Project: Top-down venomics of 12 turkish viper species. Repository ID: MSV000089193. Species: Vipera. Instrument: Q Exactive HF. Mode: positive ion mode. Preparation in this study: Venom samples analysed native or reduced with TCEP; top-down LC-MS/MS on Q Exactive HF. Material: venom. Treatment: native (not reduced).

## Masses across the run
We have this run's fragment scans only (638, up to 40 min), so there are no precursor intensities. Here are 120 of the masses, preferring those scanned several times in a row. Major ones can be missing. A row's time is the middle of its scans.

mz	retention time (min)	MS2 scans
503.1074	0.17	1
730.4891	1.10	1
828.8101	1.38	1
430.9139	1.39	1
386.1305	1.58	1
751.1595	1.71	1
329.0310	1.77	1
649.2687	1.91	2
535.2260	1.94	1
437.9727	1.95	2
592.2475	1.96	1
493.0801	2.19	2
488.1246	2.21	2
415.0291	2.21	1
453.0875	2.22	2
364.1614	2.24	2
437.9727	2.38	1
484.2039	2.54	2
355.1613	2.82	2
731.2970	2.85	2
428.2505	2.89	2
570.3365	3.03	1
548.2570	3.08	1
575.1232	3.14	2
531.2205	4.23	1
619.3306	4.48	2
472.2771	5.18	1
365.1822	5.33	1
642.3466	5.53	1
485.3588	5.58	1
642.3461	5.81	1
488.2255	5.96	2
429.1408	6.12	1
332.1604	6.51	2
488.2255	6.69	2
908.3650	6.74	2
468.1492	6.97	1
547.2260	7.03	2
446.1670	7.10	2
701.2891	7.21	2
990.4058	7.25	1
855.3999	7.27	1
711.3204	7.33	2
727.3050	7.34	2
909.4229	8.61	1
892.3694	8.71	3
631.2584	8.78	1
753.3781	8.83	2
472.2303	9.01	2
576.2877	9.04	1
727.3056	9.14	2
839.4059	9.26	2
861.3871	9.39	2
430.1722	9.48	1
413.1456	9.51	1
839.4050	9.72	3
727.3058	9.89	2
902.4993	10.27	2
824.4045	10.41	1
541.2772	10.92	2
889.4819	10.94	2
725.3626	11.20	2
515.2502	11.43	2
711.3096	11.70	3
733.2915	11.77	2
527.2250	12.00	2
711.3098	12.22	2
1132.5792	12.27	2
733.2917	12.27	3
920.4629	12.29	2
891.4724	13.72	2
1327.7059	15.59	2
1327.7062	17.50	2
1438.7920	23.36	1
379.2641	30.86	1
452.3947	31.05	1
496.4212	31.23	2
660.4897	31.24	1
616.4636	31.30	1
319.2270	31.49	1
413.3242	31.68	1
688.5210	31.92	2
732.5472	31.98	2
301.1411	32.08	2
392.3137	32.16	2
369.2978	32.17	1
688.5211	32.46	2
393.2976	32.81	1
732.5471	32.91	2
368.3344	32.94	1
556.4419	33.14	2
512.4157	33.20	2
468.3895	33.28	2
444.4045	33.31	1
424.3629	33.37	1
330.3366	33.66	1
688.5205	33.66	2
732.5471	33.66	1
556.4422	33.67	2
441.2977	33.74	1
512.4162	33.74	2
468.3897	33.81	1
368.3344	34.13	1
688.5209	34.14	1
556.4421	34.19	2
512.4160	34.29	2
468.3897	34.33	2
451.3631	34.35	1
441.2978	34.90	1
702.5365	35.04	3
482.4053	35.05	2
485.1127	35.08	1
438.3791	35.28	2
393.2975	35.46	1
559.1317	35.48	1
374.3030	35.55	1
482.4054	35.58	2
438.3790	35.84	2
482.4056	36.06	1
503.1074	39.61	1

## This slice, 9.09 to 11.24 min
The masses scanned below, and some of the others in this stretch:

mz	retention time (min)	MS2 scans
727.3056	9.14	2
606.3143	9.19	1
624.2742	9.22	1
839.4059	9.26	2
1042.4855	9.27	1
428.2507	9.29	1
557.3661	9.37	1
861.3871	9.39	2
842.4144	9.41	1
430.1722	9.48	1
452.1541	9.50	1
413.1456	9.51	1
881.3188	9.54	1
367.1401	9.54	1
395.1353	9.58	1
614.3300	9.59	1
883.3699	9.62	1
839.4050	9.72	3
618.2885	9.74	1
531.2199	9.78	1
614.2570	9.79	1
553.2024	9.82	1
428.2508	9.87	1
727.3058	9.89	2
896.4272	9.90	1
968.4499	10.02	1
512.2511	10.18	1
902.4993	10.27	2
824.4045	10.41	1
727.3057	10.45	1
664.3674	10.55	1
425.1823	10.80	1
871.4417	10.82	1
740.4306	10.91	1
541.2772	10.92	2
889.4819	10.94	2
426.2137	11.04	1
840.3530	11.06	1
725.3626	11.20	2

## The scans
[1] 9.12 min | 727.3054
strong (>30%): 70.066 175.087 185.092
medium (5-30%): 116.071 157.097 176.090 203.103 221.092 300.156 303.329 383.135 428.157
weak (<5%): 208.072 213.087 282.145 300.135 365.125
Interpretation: Low-mass fragments fit 157.097 C7H13N2O2+, 116.071 C5H10NO2+, 70.066 C4H8N+. No formula scored well. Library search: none.

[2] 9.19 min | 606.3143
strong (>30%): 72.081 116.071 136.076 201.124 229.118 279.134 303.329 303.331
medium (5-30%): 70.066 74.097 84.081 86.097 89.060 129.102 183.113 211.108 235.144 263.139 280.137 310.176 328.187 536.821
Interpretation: Tentative composition C29H44N5O9+.
Annotated peaks:
70.066 C4H8N+
72.081 C4H10N+
74.097 C4H12N+
84.081 C5H10N+
86.097 C5H12N+
89.060 C4H9O2+
116.071 C5H10NO2+
129.102 C6H13N2O+
136.076 C8H10NO+
183.113 C9H15N2O2+
201.124 C9H17N2O3+
211.108 C10H15N2O3+
229.118 C10H17N2O4+
235.144 C13H19N2O2+
263.139 C14H19N2O3+
279.134 C14H19N2O4+
310.176 C15H24N3O4+
328.187 C15H26N3O5+

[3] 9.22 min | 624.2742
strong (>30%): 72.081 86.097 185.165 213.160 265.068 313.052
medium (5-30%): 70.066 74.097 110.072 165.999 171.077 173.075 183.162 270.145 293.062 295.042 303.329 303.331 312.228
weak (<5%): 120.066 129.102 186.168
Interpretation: Low-mass fragments fit 171.077 C7H11N2O3+, 110.072 C5H8N3+, 86.097 C5H12N+, 74.097 C4H12N+, 72.081 C4H10N+, 70.066 C4H8N+. Tentative formulas, best first: C33H42N3O7S+, score 0.10. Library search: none.

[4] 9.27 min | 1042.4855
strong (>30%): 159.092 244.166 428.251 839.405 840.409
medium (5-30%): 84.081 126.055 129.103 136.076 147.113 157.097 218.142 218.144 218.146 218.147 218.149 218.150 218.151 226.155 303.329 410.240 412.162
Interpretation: Low-mass fragments fit 159.092 C10H11N2+, 157.097 C7H13N2O2+, 147.113 C6H15N2O2+, 136.076 C8H10NO+, 129.103 C6H13N2O+, 126.055 C6H8NO2+, 84.081 C5H10N+. No formula scored well. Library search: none.

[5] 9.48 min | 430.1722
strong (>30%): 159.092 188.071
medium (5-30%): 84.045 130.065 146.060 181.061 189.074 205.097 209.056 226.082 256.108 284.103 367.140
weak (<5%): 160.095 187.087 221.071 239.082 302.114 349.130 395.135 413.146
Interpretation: Tentatively NC(=O)CC(NC(=O)C1CCC(=O)N1)C(=O)NC(Cc1c[nH]c2ccccc12)C(=O)O or a related isomer (C20H23N5O6, [M+H]+).
Candidates, with the chance of each:
NC(=O)CC(NC(=O)C1CCC(=O)N1)C(=O)NC(Cc1c[nH]c2ccccc12)C(=O)O as [M+H]+: 32%
NC(=O)CC(NC(=O)C(N)CCC(=O)O)C(=O)NC(Cc1c[nH]c2ccccc12)C(=O)O as [M+H-H2O]+: 11%
NC(=O)CC(NC(=O)C1NCCC1=O)C(=O)NC(Cc1c[nH]c2ccccc12)C(=O)O as [M+H]+: 4%
not listed: 53%
Annotated peaks:
84.045 C4H6NO+
130.065 C9H8N+
146.060 C9H8NO+
159.092 C10H11N2+
181.061 C8H9N2O3+
188.071 C11H10NO2+
205.097 C11H13N2O2+
209.056 C9H9N2O4+
226.082 C9H12N3O4+
239.082 C14H11N2O2+ (loss of C6H13N3O4)
256.108 C14H14N3O2+ (loss of C6H10N2O4)
284.103 C15H14N3O3+ (loss of C5H10N2O3)
349.130 C19H17N4O3+
367.140 C19H19N4O4+ (loss of CH5NO2)
395.135 C20H19N4O5+ (loss of H2O + NH3)

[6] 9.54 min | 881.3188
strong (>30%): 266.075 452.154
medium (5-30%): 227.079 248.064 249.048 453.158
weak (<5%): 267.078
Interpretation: Appears at about the same time as scan 5, and the two masses fit one molecule, C20H23N5O6, as [M+H]+ there and [2M+Na]+ here. Tentatively NC(=O)CC(NC(=O)C1CCC(=O)N1)C(=O)NC(Cc1c[nH]c2ccccc12)C(=O)O or a related isomer (C20H23N5O6, [2M+Na]+). Class: Carboxylic acids and derivatives. Another ion of the same compound would help confirm this.

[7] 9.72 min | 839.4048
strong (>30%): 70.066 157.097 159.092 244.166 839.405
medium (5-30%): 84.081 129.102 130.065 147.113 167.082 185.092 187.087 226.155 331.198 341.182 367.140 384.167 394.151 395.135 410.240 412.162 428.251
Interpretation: C39H55N10O11+; most likely C39H54N10O11 as [M+H]+. No structure assigned. Class: Peptidomimetics.
Candidates for C39H54N10O11 [M+H]+, with the chance of each:
NCCCCC(NC(=O)C1CCCN1C(=O)C(CO)NC(=O)C1CCCN1C(=O)C(Cc1c[nH]c2ccccc12)NC(=O)C(CC(N)=O)NC(=O)C1CCC(=O)N1)C(=O)O (in silico): 17%
not listed: 83%
Annotated peaks:
70.066 C4H8N+
84.081 C5H10N+
129.102 C6H13N2O+
130.065 C9H8N+
147.113 C6H15N2O2+
157.097 C7H13N2O2+
159.092 C10H11N2+
167.082 C8H11N2O2+
185.092 C8H13N2O3+
187.087 C11H11N2O+
226.155 C11H20N3O2+
244.166 C11H22N3O3+
839.405 C39H55N10O11+ precursor

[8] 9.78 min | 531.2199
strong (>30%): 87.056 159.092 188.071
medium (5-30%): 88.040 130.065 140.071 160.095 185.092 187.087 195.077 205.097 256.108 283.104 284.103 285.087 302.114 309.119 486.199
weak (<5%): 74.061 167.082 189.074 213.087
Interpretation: C24H31N6O8+; most likely C24H30N6O8 as [M+H]+. No structure assigned.
Candidates for C24H30N6O8 [M+H]+, with the chance of each:
CC(O)C(NC(=O)C1CCC(=O)N1)C(=O)NC(CC(N)=O)C(=O)NC(Cc1c[nH]c2ccccc12)C(=O)O (in silico): 17%
not listed: 83%
Annotated peaks:
74.061 C3H8NO+
87.056 C3H7N2O+
88.040 C3H6NO2+
130.065 C9H8N+
140.071 C7H10NO2+
159.092 C10H11N2+
167.082 C8H11N2O2+
185.092 C8H13N2O3+
187.087 C11H11N2O+
188.071 C11H10NO2+
195.077 C9H11N2O3+
205.097 C11H13N2O2+
213.087 C9H13N2O4+
256.108 C14H14N3O2+
283.104 C11H15N4O5+
284.103 C15H14N3O3+
285.087 C15H13N2O4+
302.114 C15H16N3O4+
309.119 C13H17N4O5+
486.199 C23H28N5O7+ (loss of CH3NO)

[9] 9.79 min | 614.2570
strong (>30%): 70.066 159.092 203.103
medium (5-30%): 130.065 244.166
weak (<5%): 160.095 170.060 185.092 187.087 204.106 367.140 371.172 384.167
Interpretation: C28H36N7O9+; most likely C28H35N7O9 as [M+H]+. No structure assigned. Class: Carboxylic acids and derivatives.
Candidates for C28H35N7O9 [M+H]+, with the chance of each:
NC(=O)CC(NC(=O)C1CCC(=O)N1)C(=O)NC(Cc1c[nH]c2ccccc12)C(=O)N1CCCC1C(=O)NC(CO)C(=O)O (in silico): 12%
not listed: 88%
Annotated peaks:
70.066 C4H8N+
130.065 C9H8N+
159.092 C10H11N2+
185.092 C8H13N2O3+
203.103 C8H15N2O4+
244.166 C11H22N3O3+

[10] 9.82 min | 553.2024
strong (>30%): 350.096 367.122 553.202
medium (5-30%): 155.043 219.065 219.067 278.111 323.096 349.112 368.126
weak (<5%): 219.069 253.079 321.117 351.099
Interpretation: Elutes with scan 8, and together they fit one molecule, C24H30N6O8, as [M+H]+ there and [M+Na]+ here. So this ion is probably C24H30N6NaO8+.
Annotated peaks:
155.043 C4H8N2NaO3+
367.122 C13H20N4NaO7+ (loss of C11H10N2O)
553.202 C24H30N6NaO8+ precursor

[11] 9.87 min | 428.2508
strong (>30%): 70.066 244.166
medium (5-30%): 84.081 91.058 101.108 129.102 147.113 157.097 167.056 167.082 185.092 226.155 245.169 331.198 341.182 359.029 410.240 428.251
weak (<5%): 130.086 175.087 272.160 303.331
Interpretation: Composition C19H34N5O6+; not identified further. Class: Polypeptides.
Annotated peaks:
70.066 C4H8N+
84.081 C5H10N+
101.108 C5H13N2+
129.102 C6H13N2O+
130.086 C6H12NO2+
147.113 C6H15N2O2+
157.097 C7H13N2O2+
167.056 C5H11O6+
167.082 C8H11N2O2+
175.087 C10H11N2O+
185.092 C8H13N2O3+
226.155 C11H20N3O2+
244.166 C11H22N3O3+ (loss of C8H12N2O3)
331.198 C14H27N4O5+ (loss of C5H7NO)
341.182 C15H25N4O5+ (loss of C4H9NO)
410.240 C19H32N5O5+ (loss of H2O)
428.251 C19H34N5O6+ precursor

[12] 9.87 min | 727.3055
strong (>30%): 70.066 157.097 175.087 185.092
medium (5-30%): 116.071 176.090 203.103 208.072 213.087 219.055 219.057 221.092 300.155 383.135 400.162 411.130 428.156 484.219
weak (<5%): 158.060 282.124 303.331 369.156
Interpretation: Low-mass fragments fit 157.097 C7H13N2O2+, 116.071 C5H10NO2+, 70.066 C4H8N+. Tentative formulas, best first: C35H48N2NaO13+, score 0.13. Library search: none.

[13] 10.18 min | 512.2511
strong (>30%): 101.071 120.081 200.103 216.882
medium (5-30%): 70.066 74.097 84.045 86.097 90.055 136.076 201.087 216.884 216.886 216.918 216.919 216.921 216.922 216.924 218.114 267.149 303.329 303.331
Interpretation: Tentative composition C26H34N5O6+.
Annotated peaks:
70.066 C4H8N+
74.097 C4H12N+
84.045 C4H6NO+
86.097 C5H12N+
90.055 C3H8NO2+
101.071 C4H9N2O+
120.081 C8H10N+
136.076 C8H10NO+
200.103 C8H14N3O3+
201.087 C8H13N2O4+
218.114 C8H16N3O4+
267.149 C17H19N2O+

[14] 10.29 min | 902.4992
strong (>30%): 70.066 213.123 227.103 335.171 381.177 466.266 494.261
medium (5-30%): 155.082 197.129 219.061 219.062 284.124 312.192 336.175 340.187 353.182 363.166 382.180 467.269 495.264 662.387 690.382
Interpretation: Low-mass fragments fit 70.066 C4H8N+. No formula scored well. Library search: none.

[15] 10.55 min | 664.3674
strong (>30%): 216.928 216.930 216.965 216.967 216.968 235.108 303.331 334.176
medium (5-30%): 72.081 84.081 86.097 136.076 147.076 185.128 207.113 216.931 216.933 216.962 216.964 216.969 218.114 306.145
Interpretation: Low-mass fragments fit 147.076 C5H11N2O3+, 136.076 C8H10NO+, 86.097 C5H12N+, 84.081 C5H10N+, 72.081 C4H10N+. No formula scored well. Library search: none.

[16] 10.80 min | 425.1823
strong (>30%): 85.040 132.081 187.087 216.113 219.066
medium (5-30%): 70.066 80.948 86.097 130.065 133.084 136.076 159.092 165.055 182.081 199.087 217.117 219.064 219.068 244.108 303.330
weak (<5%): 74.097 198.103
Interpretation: C22H25N4O5+; most likely C22H24N4O5 as [M+H]+. No structure assigned.
Candidates for C22H24N4O5 [M+H]+, with the chance of each:
NC(Cc1c[nH]c2ccccc12)C(=O)NCC(=O)NC(Cc1ccc(O)cc1)C(=O)O: 38%
NCC(=O)NC(Cc1c[nH]c2ccccc12)C(=O)NC(Cc1ccc(O)cc1)C(=O)O: 20%
not listed: 42%
Annotated peaks:
70.066 C4H8N+
74.097 C4H12N+
85.040 C3H5N2O+
86.097 C5H12N+
130.065 C9H8N+
132.081 C9H10N+
136.076 C8H10NO+
159.092 C10H11N2+
165.055 C9H9O3+
182.081 C9H12NO3+
187.087 C11H11N2O+
198.103 C12H12N3+
199.087 C12H11N2O+
216.113 C12H14N3O+
219.064 C10H9N3O3+•
219.066 C12H11O4+
219.068 C13H7N4+
244.108 C13H14N3O2+ (loss of C9H11NO3)

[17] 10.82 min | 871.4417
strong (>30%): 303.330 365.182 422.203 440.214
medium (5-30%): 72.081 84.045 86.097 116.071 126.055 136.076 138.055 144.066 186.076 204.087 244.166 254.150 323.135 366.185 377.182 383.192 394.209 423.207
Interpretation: Low-mass fragments fit 144.066 C6H10NO3+, 138.055 C7H8NO2+, 136.076 C8H10NO+, 126.055 C6H8NO2+, 116.071 C5H10NO2+, 86.097 C5H12N+, 84.045 C4H6NO+, 72.081 C4H10N+. No formula scored well. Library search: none.

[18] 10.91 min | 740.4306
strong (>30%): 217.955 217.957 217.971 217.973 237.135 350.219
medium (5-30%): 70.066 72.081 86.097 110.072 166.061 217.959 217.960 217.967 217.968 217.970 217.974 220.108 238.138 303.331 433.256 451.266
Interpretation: Low-mass fragments fit 166.061 C7H8N3O2+, 110.072 C5H8N3+, 86.097 C5H12N+, 72.081 C4H10N+, 70.066 C4H8N+. No formula scored well. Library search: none.

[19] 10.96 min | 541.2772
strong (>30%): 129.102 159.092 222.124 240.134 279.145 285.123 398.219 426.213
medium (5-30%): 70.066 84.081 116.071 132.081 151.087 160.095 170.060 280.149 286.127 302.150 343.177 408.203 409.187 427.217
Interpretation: C27H37N6O6+; most likely C27H36N6O6 as [M+H]+. No structure assigned.
Annotated peaks:
70.066 C4H8N+
84.081 C5H10N+
116.071 C5H10NO2+
129.102 C6H13N2O+
132.081 C9H10N+
151.087 C8H11N2O+
159.092 C10H11N2+
170.060 C11H8NO+
222.124 C11H16N3O2+
240.134 C11H18N3O3+
279.145 C13H19N4O3+
343.177 C18H23N4O3+ (loss of C9H14N2O3)
398.219 C21H28N5O3+ (loss of C6H9NO3)
408.203 C22H26N5O3+ (loss of C5H11NO3)
409.187 C22H25N4O4+ (loss of C5H12N2O2)
426.213 C22H28N5O4+ (loss of C5H9NO2)

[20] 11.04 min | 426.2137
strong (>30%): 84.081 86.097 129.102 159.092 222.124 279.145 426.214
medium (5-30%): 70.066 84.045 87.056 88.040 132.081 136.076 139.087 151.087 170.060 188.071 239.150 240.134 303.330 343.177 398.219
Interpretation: Composition C22H28N5O4+; not identified further.
Annotated peaks:
70.066 C4H8N+
84.045 C4H6NO+
84.081 C5H10N+
86.097 C5H12N+
87.056 C3H7N2O+
88.040 C3H6NO2+
129.102 C6H13N2O+
132.081 C9H10N+
136.076 C8H10NO+
139.087 C7H11N2O+
151.087 C8H11N2O+
159.092 C10H11N2+
170.060 C11H8NO+
188.071 C11H10NO2+
222.124 C11H16N3O2+
239.150 C11H19N4O2+ (loss of C11H9NO2)
240.134 C11H18N3O3+ (loss of C11H10N2O)
279.145 C13H19N4O3+ (loss of C9H9NO)
343.177 C18H23N4O3+ (loss of C4H5NO)
398.219 C21H28N5O3+ (loss of CO)
426.214 C22H28N5O4+ precursor

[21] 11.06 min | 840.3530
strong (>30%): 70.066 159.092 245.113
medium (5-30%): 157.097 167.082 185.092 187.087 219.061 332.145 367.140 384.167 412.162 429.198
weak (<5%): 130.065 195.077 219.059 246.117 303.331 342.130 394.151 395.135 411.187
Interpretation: Tentative composition C38H50N9O13+.
Annotated peaks:
70.066 C4H8N+
157.097 C7H13N2O2+
159.092 C10H11N2+
167.082 C8H11N2O2+
185.092 C8H13N2O3+
187.087 C11H11N2O+
195.077 C9H11N2O3+
219.061 C5H9N5O5+•
245.113 C10H17N2O5+

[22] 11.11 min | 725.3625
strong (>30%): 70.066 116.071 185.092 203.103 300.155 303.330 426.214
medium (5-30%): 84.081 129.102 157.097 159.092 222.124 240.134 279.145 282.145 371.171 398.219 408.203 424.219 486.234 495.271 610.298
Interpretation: Low-mass fragments fit 159.092 C10H11N2+, 157.097 C7H13N2O2+, 129.102 C6H13N2O+, 116.071 C5H10NO2+, 84.081 C5H10N+, 70.066 C4H8N+. No formula scored well. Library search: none.

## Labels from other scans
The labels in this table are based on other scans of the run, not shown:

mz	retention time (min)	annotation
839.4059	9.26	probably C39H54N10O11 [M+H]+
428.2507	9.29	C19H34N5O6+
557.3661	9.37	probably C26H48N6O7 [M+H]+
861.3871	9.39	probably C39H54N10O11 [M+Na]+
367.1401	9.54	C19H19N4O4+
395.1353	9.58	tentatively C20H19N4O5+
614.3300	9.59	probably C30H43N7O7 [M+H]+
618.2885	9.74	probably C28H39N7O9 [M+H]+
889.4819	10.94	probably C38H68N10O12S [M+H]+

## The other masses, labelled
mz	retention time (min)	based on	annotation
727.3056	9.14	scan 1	unknown
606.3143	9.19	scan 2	tentatively C29H44N5O9+
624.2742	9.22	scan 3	unknown
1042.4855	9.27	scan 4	unknown
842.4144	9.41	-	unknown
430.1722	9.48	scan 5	tentatively NC(=O)CC(NC(=O)C1CCC(=O)N1)C(=O)NC(Cc1c[nH]c2ccccc12)C(=O)O or an isomer, C20H23N5O6 [M+H]+
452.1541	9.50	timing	probably [M+Na]+ of the molecule that gives 430.1722 (C20H23N5O6)
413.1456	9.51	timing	probably [M+H-NH3]+ of the molecule that gives 430.1722 (C20H23N5O6)
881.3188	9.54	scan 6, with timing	probably [2M+Na]+ of the molecule that gives 430.1722 (C20H23N5O6)
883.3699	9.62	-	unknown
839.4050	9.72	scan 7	probably C39H54N10O11 [M+H]+
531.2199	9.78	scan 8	probably C24H30N6O8 [M+H]+
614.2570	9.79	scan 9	probably C28H35N7O9 [M+H]+
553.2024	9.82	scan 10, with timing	probably [M+Na]+ of the molecule that gives 531.2199 (C24H30N6O8)
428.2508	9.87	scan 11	C19H34N5O6+
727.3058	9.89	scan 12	unknown
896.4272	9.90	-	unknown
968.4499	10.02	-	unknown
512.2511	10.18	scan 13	tentatively C26H34N5O6+
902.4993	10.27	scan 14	unknown
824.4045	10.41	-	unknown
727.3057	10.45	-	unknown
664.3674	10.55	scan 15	unknown
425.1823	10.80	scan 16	probably C22H24N4O5 [M+H]+
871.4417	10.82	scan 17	unknown
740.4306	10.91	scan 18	unknown
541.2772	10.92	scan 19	probably C27H36N6O6 [M+H]+
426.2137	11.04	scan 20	C22H28N5O4+
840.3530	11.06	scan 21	tentatively C38H50N9O13+
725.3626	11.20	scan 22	unknown

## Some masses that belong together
- At 9.48 min, 4 masses probably come from one molecule, tentatively NC(=O)CC(NC(=O)C1CCC(=O)N1)C(=O)NC(Cc1c[nH]c2ccccc12)C(=O)O or an isomer (C20H23N5O6): 430.1722 [M+H]+, 452.1541 [M+Na]+, 881.3188 [2M+Na]+ and 413.1456 [M+H-NH3]+.
- At 9.78 min, 2 masses probably come from one molecule, C24H30N6O8: 531.2199 [M+H]+ and 553.2024 [M+Na]+.